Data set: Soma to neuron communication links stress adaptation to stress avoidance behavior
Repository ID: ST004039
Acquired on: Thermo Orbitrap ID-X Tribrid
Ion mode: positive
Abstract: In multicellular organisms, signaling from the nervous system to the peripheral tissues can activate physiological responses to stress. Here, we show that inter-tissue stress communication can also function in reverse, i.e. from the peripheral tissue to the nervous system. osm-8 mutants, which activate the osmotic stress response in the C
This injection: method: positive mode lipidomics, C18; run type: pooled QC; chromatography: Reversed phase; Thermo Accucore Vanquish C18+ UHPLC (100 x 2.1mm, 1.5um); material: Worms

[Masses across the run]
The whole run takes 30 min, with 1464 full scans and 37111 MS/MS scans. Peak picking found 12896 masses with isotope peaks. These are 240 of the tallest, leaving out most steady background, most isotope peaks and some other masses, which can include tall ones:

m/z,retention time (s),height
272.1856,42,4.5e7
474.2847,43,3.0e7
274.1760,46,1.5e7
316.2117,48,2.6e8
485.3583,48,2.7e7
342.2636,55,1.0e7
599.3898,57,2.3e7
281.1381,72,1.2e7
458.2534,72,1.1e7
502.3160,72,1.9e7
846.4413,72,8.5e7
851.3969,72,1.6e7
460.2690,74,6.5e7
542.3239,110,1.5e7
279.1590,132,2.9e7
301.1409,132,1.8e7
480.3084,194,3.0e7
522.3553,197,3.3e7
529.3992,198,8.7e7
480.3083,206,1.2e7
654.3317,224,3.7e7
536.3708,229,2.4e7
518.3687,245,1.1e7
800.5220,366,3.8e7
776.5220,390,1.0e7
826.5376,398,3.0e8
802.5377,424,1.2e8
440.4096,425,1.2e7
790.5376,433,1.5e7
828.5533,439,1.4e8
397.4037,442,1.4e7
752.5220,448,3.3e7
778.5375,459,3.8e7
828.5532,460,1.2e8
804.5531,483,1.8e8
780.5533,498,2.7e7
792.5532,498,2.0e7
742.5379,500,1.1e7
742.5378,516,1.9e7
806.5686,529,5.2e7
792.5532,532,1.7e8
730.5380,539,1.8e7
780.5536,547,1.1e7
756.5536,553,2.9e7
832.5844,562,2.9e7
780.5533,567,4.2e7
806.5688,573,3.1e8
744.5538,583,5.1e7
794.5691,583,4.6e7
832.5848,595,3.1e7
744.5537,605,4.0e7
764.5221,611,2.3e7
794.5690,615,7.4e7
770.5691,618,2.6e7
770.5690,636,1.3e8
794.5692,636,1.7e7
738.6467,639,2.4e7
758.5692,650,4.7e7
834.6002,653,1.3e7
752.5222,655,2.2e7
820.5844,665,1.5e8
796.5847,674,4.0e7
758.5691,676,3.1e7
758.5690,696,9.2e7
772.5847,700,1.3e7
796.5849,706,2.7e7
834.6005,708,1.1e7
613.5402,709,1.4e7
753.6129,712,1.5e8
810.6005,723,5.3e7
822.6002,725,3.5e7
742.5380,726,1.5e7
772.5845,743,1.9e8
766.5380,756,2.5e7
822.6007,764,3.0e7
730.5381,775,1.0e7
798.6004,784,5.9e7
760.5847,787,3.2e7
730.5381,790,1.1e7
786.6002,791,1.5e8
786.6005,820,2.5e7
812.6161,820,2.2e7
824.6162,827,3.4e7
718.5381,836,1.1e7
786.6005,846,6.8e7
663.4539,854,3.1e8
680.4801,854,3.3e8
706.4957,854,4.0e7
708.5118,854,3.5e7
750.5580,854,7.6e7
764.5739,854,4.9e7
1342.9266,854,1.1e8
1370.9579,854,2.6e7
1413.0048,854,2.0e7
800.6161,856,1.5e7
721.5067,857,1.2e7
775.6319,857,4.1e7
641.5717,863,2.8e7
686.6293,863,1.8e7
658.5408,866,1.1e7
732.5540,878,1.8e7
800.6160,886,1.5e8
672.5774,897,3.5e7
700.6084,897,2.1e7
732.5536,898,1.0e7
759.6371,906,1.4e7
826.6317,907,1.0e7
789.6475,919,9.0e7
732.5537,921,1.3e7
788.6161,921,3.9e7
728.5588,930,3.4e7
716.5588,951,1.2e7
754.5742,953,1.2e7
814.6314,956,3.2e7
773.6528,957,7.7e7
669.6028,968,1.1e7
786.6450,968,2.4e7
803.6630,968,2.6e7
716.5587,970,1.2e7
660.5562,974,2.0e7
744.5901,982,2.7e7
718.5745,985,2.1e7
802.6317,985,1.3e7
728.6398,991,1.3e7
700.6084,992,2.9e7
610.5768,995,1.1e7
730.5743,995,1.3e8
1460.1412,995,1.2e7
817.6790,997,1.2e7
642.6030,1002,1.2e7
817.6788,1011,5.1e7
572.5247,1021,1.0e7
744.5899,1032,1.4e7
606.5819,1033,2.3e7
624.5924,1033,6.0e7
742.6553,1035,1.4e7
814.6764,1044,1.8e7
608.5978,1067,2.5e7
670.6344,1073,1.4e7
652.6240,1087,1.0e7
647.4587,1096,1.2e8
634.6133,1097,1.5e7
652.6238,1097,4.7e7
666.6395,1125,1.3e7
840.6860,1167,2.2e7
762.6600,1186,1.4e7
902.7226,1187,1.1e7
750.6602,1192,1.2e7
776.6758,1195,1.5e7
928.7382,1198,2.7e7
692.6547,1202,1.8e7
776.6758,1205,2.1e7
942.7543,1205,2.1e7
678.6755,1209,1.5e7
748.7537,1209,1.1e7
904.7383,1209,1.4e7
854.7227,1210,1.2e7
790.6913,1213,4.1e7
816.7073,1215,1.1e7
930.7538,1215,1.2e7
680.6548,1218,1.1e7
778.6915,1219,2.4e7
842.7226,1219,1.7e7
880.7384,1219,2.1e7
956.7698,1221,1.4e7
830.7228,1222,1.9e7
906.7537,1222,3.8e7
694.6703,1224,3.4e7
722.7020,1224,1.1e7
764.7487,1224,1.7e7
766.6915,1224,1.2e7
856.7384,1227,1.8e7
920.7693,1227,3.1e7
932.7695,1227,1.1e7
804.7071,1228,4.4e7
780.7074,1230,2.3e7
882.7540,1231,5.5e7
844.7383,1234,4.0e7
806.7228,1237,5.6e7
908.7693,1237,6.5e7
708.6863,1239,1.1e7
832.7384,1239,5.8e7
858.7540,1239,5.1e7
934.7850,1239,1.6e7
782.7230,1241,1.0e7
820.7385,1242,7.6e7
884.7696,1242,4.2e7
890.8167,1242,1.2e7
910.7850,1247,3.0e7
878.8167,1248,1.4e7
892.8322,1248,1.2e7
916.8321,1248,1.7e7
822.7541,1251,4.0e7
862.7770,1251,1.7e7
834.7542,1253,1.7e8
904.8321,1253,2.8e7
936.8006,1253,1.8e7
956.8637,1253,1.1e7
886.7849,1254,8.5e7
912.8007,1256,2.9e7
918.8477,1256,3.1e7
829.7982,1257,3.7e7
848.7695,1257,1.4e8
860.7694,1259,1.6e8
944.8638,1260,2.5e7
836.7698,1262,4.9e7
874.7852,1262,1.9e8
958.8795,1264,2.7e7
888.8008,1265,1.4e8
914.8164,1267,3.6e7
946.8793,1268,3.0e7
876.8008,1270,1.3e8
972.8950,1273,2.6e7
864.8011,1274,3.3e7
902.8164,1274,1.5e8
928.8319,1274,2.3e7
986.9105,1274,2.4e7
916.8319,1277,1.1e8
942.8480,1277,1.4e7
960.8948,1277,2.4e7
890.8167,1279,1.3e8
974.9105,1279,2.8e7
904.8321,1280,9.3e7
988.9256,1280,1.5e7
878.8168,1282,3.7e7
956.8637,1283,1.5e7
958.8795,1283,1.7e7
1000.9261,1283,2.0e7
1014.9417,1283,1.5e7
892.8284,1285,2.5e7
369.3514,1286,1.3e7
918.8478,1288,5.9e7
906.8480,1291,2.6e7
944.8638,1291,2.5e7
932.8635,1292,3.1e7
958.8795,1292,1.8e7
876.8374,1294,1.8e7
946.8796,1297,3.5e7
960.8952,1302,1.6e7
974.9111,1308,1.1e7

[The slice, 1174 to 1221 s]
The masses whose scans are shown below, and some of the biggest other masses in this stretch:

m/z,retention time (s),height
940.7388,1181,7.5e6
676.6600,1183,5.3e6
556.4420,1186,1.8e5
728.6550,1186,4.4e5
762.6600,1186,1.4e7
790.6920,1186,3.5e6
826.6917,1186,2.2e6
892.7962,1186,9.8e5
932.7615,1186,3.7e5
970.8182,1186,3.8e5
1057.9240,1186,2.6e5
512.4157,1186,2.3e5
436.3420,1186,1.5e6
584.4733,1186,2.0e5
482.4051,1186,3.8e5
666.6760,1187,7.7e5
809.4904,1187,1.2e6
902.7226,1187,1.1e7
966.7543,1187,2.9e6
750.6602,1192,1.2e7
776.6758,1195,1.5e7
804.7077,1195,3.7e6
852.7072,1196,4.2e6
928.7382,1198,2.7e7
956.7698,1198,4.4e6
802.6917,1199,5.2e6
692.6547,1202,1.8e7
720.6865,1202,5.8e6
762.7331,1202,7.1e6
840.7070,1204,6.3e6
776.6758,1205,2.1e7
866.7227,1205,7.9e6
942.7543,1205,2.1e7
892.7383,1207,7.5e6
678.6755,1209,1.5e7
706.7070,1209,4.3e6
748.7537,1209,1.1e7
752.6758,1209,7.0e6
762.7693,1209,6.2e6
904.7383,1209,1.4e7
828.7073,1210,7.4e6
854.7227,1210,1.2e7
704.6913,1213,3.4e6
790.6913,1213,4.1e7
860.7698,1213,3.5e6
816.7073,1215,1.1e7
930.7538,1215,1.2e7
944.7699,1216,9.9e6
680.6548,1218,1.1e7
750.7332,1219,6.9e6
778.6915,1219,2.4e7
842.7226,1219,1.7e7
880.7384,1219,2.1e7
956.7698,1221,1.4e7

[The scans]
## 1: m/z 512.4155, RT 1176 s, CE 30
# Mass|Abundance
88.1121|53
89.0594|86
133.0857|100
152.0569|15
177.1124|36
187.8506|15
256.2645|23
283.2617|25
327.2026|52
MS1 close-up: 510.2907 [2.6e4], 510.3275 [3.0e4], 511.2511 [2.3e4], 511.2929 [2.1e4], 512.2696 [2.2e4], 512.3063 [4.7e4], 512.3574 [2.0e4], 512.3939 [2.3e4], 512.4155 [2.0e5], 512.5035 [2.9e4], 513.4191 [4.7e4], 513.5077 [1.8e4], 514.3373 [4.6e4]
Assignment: Composition C26H58NO8+; not identified further. Likely class: Organooxygen compounds.
Fragment ions:
177.1124 = C8H17O4+
133.0857 = C6H13O3+
89.0594 = C4H9O2+

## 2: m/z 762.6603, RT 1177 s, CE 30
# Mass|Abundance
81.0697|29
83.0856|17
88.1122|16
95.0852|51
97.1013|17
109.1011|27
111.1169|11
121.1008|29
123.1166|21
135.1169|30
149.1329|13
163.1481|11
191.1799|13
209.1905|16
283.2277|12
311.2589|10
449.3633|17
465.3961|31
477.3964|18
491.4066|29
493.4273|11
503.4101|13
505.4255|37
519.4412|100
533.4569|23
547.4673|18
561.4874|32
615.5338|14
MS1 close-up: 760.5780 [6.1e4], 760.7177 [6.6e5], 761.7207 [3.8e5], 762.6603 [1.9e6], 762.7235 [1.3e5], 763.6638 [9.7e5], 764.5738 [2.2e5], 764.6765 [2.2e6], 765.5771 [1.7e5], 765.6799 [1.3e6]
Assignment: Composition C47H88NO6+; not identified further. Likely class: Glycerolipids.
Fragment ions:
615.5338 = C40H71O4+
561.4874 = C36H65O4+
533.4569 = C34H61O4+
519.4412 = C33H59O4+
505.4255 = C32H57O4+
503.4101 = C32H55O4+
209.1905 = C14H25O+
191.1799 = C14H23+
163.1481 = C12H19+
149.1329 = C11H17+
135.1169 = C10H15+
123.1166 = C9H15+
121.1008 = C9H13+
111.1169 = C8H15+
109.1011 = C8H13+
97.1013 = C7H13+
95.0852 = C7H11+
83.0856 = C6H11+
81.0697 = C6H9+

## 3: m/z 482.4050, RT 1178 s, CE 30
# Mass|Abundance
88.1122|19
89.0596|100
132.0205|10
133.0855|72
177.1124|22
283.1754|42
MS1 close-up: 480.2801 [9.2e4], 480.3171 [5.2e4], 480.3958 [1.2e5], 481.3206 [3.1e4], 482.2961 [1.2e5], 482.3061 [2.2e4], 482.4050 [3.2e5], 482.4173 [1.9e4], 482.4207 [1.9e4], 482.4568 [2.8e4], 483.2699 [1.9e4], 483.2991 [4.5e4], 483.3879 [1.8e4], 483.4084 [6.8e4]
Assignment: C25H56NO7+; most likely C25H52O7 as [M+NH4]+. No structure assigned.
Fragment ions:
283.1754 = C12H27O7+
Ranked candidates for C25H52O7 [M+NH4]+:
CCCCCCCCCCCCCOCCOCCOCCOCCOCCOCCO, p=0.28
CCCCCCCCCCCC(C)OCCOCCOCCOCCOCCOCCO (in silico), p=0.06
not listed, p=0.66

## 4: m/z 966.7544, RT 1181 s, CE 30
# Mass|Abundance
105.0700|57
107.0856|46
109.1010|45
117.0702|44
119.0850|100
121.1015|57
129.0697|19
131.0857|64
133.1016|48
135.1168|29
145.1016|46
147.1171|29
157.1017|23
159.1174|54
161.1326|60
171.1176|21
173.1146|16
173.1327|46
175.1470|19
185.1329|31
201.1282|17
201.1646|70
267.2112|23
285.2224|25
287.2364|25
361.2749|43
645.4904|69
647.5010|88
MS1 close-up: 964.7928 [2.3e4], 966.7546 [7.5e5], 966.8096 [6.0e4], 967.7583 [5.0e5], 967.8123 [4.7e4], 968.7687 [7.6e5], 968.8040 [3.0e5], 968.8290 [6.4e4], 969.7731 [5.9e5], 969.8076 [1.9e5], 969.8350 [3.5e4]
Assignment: Composition C63H100NO6+; not identified further. Likely class: Glycerolipids.
Fragment ions:
647.5010 = C43H67O4+
645.4904 = C46H63NO+•
361.2749 = C26H35N+•
287.2364 = C20H31O+
267.2112 = C20H27+
185.1329 = C14H17+
175.1470 = C13H19+
173.1327 = C13H17+
161.1326 = C12H17+
159.1174 = C12H15+
157.1017 = C12H13+
147.1171 = C11H15+
145.1016 = C11H13+
135.1168 = C10H15+
133.1016 = C10H13+
131.0857 = C10H11+
129.0697 = C10H9+
121.1015 = C9H13+
119.0850 = C9H11+
117.0702 = C9H9+
109.1010 = C8H13+
107.0856 = C8H11+
105.0700 = C8H9+

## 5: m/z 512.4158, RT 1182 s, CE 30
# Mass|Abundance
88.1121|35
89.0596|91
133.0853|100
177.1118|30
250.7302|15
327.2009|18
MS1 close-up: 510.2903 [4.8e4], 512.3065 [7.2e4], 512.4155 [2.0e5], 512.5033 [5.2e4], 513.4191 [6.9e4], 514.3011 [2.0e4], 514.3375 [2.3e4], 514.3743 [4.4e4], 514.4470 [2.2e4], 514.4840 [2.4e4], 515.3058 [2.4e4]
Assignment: Composition C26H58NO8+; not identified further. Likely class: Organooxygen compounds.
Fragment ions:
327.2009 = C14H31O8+
177.1118 = C8H17O4+
133.0853 = C6H13O3+
89.0596 = C4H9O2+

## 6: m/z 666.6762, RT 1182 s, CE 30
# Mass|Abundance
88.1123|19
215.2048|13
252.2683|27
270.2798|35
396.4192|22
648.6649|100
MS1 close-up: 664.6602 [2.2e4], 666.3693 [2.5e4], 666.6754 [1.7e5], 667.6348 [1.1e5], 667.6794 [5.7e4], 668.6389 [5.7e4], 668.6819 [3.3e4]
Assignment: C43H88NO3+; most likely C43H87NO3 as [M+H]+. No structure assigned. Likely class: Sphingolipids.
Fragment ions:
648.6649 = C43H86NO2+ (loss of H2O)
396.4192 = C26H54NO+
252.2683 = C17H34N+
88.1123 = C5H14N+

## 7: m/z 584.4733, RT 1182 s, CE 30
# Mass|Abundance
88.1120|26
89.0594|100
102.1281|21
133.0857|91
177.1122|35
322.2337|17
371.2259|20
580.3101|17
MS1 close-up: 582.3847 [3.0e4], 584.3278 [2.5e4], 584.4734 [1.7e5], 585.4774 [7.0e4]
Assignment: Composition C30H66NO9+; not identified further. Likely class: Organooxygen compounds.
Fragment ions:
371.2259 = C16H35O9+
177.1122 = C8H17O4+
133.0857 = C6H13O3+
89.0594 = C4H9O2+

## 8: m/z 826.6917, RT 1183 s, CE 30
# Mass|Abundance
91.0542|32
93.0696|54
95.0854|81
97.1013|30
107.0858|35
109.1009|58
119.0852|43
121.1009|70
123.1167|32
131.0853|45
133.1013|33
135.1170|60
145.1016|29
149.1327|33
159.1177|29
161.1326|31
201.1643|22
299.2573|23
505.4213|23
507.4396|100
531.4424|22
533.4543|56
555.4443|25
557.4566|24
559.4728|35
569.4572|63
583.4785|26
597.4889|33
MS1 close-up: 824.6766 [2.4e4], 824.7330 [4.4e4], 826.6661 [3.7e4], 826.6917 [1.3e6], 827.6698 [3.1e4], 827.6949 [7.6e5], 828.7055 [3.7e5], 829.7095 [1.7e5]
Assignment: Composition C52H92NO6+; not identified further.
Fragment ions:
569.4572 = C37H61O4+
557.4566 = C36H61O4+
533.4543 = C34H61O4+
507.4396 = C32H59O4+
299.2573 = C18H35O3+
201.1643 = C15H21+
161.1326 = C12H17+
149.1327 = C11H17+
145.1016 = C11H13+
135.1170 = C10H15+
133.1013 = C10H13+
131.0853 = C10H11+
123.1167 = C9H15+
121.1009 = C9H13+
119.0852 = C9H11+
109.1009 = C8H13+
107.0858 = C8H11+
97.1013 = C7H13+
95.0854 = C7H11+
93.0696 = C7H9+
91.0542 = C7H7+

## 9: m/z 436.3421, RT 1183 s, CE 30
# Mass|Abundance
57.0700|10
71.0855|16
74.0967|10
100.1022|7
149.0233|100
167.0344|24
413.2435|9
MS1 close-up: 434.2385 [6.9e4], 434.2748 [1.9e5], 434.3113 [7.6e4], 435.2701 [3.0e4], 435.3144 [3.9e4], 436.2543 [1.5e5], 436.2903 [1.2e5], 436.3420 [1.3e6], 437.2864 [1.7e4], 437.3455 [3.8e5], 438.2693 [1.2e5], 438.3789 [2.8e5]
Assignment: C26H46NO4+; most likely C26H42O4 as [M+NH4]+. No structure assigned. Likely class: Benzene and substituted derivatives.
Fragment ions:
167.0344 = C8H7O4+
149.0233 = C8H5O3+
71.0855 = C5H11+
57.0700 = C4H9+

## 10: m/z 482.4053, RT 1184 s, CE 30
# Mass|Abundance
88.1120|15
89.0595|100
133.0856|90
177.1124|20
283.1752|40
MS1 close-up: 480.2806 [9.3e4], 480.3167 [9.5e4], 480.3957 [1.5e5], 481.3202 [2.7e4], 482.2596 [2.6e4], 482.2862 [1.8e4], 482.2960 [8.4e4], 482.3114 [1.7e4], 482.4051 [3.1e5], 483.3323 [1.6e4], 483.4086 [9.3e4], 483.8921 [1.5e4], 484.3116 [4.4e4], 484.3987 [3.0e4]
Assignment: C25H56NO7+; most likely C25H52O7 as [M+NH4]+. No structure assigned.
Fragment ions:
283.1752 = C12H27O7+
Ranked candidates for C25H52O7 [M+NH4]+:
CCCCCCCCCCCCCOCCOCCOCCOCCOCCOCCO, p=0.28
CCCCCCCCCCCC(C)OCCOCCOCCOCCOCCOCCO (in silico), p=0.06
not listed, p=0.66

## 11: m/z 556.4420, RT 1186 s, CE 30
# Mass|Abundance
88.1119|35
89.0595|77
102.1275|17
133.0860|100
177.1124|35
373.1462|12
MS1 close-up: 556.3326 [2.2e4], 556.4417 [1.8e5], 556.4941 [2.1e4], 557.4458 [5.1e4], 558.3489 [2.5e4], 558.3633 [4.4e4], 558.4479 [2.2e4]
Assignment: Composition C28H62NO9+; not identified further. Likely class: Organooxygen compounds.
Fragment ions:
177.1124 = C8H17O4+
133.0860 = C6H13O3+
89.0595 = C4H9O2+

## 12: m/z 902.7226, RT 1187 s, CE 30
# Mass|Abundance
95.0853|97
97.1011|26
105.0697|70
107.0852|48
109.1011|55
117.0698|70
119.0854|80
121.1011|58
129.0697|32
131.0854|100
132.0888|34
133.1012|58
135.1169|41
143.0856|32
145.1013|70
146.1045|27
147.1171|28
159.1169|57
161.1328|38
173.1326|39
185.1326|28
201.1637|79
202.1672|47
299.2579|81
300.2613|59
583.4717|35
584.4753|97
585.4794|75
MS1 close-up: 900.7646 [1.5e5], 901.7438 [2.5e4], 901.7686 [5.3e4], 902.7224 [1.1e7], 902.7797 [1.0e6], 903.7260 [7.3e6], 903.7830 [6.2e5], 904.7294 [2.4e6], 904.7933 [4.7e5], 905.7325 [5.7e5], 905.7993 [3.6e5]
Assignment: Tentative composition C58H96NO6+.
Fragment ions:
583.4717 = C38H63O4+
299.2579 = C18H35O3+
201.1637 = C15H21+
185.1326 = C14H17+
173.1326 = C13H17+
161.1328 = C12H17+
159.1169 = C12H15+
147.1171 = C11H15+
145.1013 = C11H13+
143.0856 = C11H11+
135.1169 = C10H15+
133.1012 = C10H13+
131.0854 = C10H11+
129.0697 = C10H9+
121.1011 = C9H13+
119.0854 = C9H11+
117.0698 = C9H9+
109.1011 = C8H13+
107.0852 = C8H11+
105.0697 = C8H9+
97.1011 = C7H13+
95.0853 = C7H11+

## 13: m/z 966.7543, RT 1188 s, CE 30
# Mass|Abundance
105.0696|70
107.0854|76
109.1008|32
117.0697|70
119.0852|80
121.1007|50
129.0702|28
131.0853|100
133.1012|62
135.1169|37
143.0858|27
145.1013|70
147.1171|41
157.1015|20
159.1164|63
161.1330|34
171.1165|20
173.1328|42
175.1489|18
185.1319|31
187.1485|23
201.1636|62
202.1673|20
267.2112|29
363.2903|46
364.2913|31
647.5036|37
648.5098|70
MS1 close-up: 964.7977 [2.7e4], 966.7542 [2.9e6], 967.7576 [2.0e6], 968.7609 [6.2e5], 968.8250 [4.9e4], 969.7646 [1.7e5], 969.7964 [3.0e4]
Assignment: C63H100NO6+; most likely C63H96O6 as [M+NH4]+. No structure assigned. Likely class: Glycerolipids.
Fragment ions:
648.5098 = C43H68O4+•
647.5036 = C43H67O4+
267.2112 = C20H27+
201.1636 = C15H21+
187.1485 = C14H19+
185.1319 = C14H17+
173.1328 = C13H17+
171.1165 = C13H15+
161.1330 = C12H17+
159.1164 = C12H15+
157.1015 = C12H13+
147.1171 = C11H15+
145.1013 = C11H13+
143.0858 = C11H11+
135.1169 = C10H15+
133.1012 = C10H13+
131.0853 = C10H11+
129.0702 = C10H9+
121.1007 = C9H13+
119.0852 = C9H11+
117.0697 = C9H9+
109.1008 = C8H13+
107.0854 = C8H11+
105.0696 = C8H9+

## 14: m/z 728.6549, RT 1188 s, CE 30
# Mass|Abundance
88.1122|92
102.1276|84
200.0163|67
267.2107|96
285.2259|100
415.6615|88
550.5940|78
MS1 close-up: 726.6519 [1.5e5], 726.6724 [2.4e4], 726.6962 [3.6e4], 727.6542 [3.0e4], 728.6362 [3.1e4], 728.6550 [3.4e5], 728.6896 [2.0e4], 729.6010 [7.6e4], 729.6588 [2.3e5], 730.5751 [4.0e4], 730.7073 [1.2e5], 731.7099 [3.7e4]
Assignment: Tentative composition C47H86NO4+.

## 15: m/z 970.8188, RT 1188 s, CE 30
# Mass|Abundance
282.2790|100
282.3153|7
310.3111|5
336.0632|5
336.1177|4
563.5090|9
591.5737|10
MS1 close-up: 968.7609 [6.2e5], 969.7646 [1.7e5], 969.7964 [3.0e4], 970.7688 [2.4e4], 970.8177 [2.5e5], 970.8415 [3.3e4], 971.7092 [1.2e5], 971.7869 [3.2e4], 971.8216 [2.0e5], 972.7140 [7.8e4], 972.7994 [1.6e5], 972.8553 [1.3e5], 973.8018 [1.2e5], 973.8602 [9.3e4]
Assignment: [M+H]+ of C57H112NO8P; a weak lead is CCCCC=CCCCCCCCC(=O)OC(COCCCCCCCCCCCCCCCCCCCCCC)COP(=O)(O)OCCNC(=O)CCCCCCCCCCCCCCC or something close to it. Likely class: Glycerophospholipids.
Fragment ions:
282.3153 = C19H40N+
282.2790 = C18H36NO+

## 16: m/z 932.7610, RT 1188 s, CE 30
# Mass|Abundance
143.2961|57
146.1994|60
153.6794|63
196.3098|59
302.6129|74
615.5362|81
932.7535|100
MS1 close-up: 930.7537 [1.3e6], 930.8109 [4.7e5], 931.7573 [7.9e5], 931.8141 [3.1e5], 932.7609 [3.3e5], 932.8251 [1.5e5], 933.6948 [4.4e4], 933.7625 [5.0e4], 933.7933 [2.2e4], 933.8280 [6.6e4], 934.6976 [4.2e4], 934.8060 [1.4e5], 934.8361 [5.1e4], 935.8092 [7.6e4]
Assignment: Tentative composition C60H100NO6+. The selected precursor is its M+2 isotope peak.

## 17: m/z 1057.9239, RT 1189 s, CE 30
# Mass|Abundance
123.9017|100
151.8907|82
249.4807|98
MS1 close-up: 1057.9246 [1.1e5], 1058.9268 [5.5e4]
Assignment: Tentative composition C62H126N2O8P+. A better scan would help confirm this. Much of the strong signal is not assigned to this ion.

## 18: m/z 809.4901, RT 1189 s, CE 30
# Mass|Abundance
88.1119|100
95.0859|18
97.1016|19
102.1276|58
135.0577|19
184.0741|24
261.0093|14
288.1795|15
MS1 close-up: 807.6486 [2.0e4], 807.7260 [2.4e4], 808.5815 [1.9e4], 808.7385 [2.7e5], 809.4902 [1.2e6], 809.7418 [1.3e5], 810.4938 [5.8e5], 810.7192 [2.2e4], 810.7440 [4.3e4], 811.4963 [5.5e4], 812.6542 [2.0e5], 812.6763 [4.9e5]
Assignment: Fragments with one fitting formula: 102.1276 C6H16N+, 88.1119 C5H14N+. No confident formula. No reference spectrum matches.

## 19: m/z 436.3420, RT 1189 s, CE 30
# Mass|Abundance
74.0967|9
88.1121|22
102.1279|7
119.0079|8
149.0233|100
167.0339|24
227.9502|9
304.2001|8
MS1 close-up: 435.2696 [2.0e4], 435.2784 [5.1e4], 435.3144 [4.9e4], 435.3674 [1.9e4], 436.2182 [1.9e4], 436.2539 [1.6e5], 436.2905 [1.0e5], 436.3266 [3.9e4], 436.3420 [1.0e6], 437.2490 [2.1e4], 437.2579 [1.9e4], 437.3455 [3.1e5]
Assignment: Composition C26H46NO4+; not identified further. Likely class: Benzene and substituted derivatives.
Fragment ions:
167.0339 = C8H7O4+
149.0233 = C8H5O3+

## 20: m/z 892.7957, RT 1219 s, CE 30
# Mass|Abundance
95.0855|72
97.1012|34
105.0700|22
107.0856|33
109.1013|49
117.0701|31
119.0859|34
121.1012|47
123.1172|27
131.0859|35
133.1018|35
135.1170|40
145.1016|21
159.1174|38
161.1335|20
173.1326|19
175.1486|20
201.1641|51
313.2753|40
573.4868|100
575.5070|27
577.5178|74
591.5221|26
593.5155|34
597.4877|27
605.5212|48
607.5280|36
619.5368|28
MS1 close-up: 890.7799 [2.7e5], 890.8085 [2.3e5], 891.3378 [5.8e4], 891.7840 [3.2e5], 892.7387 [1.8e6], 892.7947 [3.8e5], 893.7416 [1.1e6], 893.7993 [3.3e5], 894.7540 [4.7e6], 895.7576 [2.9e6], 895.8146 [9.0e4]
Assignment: Tentative composition C55H106NO7+. A better scan would help confirm this. The spectrum may be mixed.
Fragment ions:
607.5280 = C38H71O5+
591.5221 = C37H69NO4+•
577.5178 = C37H69O4+
313.2753 = C22H35N+•
201.1641 = C15H21+
175.1486 = C13H19+
173.1326 = C13H17+
159.1174 = C12H15+
145.1016 = C11H13+
135.1170 = C10H15+
133.1018 = C10H13+
131.0859 = C10H11+
123.1172 = C9H15+
121.1012 = C9H13+
119.0859 = C9H11+
117.0701 = C9H9+
109.1013 = C8H13+
107.0856 = C8H11+
105.0700 = C8H9+
97.1012 = C7H13+
95.0855 = C7H11+

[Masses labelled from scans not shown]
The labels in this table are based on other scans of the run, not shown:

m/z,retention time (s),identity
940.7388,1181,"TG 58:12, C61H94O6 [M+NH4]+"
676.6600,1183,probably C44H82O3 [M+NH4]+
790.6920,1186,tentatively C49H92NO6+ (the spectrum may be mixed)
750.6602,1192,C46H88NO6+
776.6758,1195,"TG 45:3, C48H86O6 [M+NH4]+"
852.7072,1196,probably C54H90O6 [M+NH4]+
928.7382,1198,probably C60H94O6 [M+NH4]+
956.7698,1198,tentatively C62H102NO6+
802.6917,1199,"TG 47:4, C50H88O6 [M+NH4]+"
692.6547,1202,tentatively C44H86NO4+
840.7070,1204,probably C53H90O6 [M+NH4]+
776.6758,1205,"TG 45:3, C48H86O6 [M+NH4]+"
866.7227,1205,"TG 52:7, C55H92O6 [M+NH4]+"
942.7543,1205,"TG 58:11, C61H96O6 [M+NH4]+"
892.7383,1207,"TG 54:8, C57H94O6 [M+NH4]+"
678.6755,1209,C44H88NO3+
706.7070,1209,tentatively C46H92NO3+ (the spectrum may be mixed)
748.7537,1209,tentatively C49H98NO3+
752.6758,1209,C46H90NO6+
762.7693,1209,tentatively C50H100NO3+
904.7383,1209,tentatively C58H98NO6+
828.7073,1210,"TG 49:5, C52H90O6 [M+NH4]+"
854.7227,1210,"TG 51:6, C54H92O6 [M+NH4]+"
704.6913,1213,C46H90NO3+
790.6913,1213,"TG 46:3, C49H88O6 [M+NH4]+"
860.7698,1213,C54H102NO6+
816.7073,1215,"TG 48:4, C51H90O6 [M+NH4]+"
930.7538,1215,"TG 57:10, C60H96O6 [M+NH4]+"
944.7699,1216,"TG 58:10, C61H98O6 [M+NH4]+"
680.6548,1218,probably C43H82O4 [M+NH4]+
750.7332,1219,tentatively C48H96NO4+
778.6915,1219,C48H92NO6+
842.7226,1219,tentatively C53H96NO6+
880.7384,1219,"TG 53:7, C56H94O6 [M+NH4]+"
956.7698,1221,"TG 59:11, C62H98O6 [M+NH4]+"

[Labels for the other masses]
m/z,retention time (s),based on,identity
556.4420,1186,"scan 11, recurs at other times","C28H62NO9+ (perhaps background, or a peak's tail)"
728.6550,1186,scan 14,tentatively C47H86NO4+
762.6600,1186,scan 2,C47H88NO6+
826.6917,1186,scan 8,C52H92NO6+
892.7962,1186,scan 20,tentatively C55H106NO7+ (the spectrum may be mixed)
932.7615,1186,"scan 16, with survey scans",probably an isotope peak of 930.7535
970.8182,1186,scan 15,"tentatively CCCCC=CCCCCCCCC(=O)OC(COCCCCCCCCCCCCCCCCCCCCCC)COP(=O)(O)OCCNC(=O)CCCCCCCCCCCCCCC or an isomer, C57H112NO8P [M+H]+"
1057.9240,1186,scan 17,tentatively C62H126N2O8P+ (the spectrum may be mixed)
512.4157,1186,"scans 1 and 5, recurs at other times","C26H58NO8+ (perhaps background, or a peak's tail)"
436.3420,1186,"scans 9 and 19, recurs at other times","probably C26H42O4 [M+NH4]+ (perhaps background, or a peak's tail)"
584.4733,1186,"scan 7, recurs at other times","C30H66NO9+ (perhaps background, or a peak's tail)"
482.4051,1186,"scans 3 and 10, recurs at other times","probably C25H52O7 [M+NH4]+ (perhaps background, or a peak's tail)"
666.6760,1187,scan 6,probably C43H87NO3 [M+H]+
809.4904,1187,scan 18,unlabelled
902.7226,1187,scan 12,tentatively C58H96NO6+
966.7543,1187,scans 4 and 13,probably C63H96O6 [M+NH4]+
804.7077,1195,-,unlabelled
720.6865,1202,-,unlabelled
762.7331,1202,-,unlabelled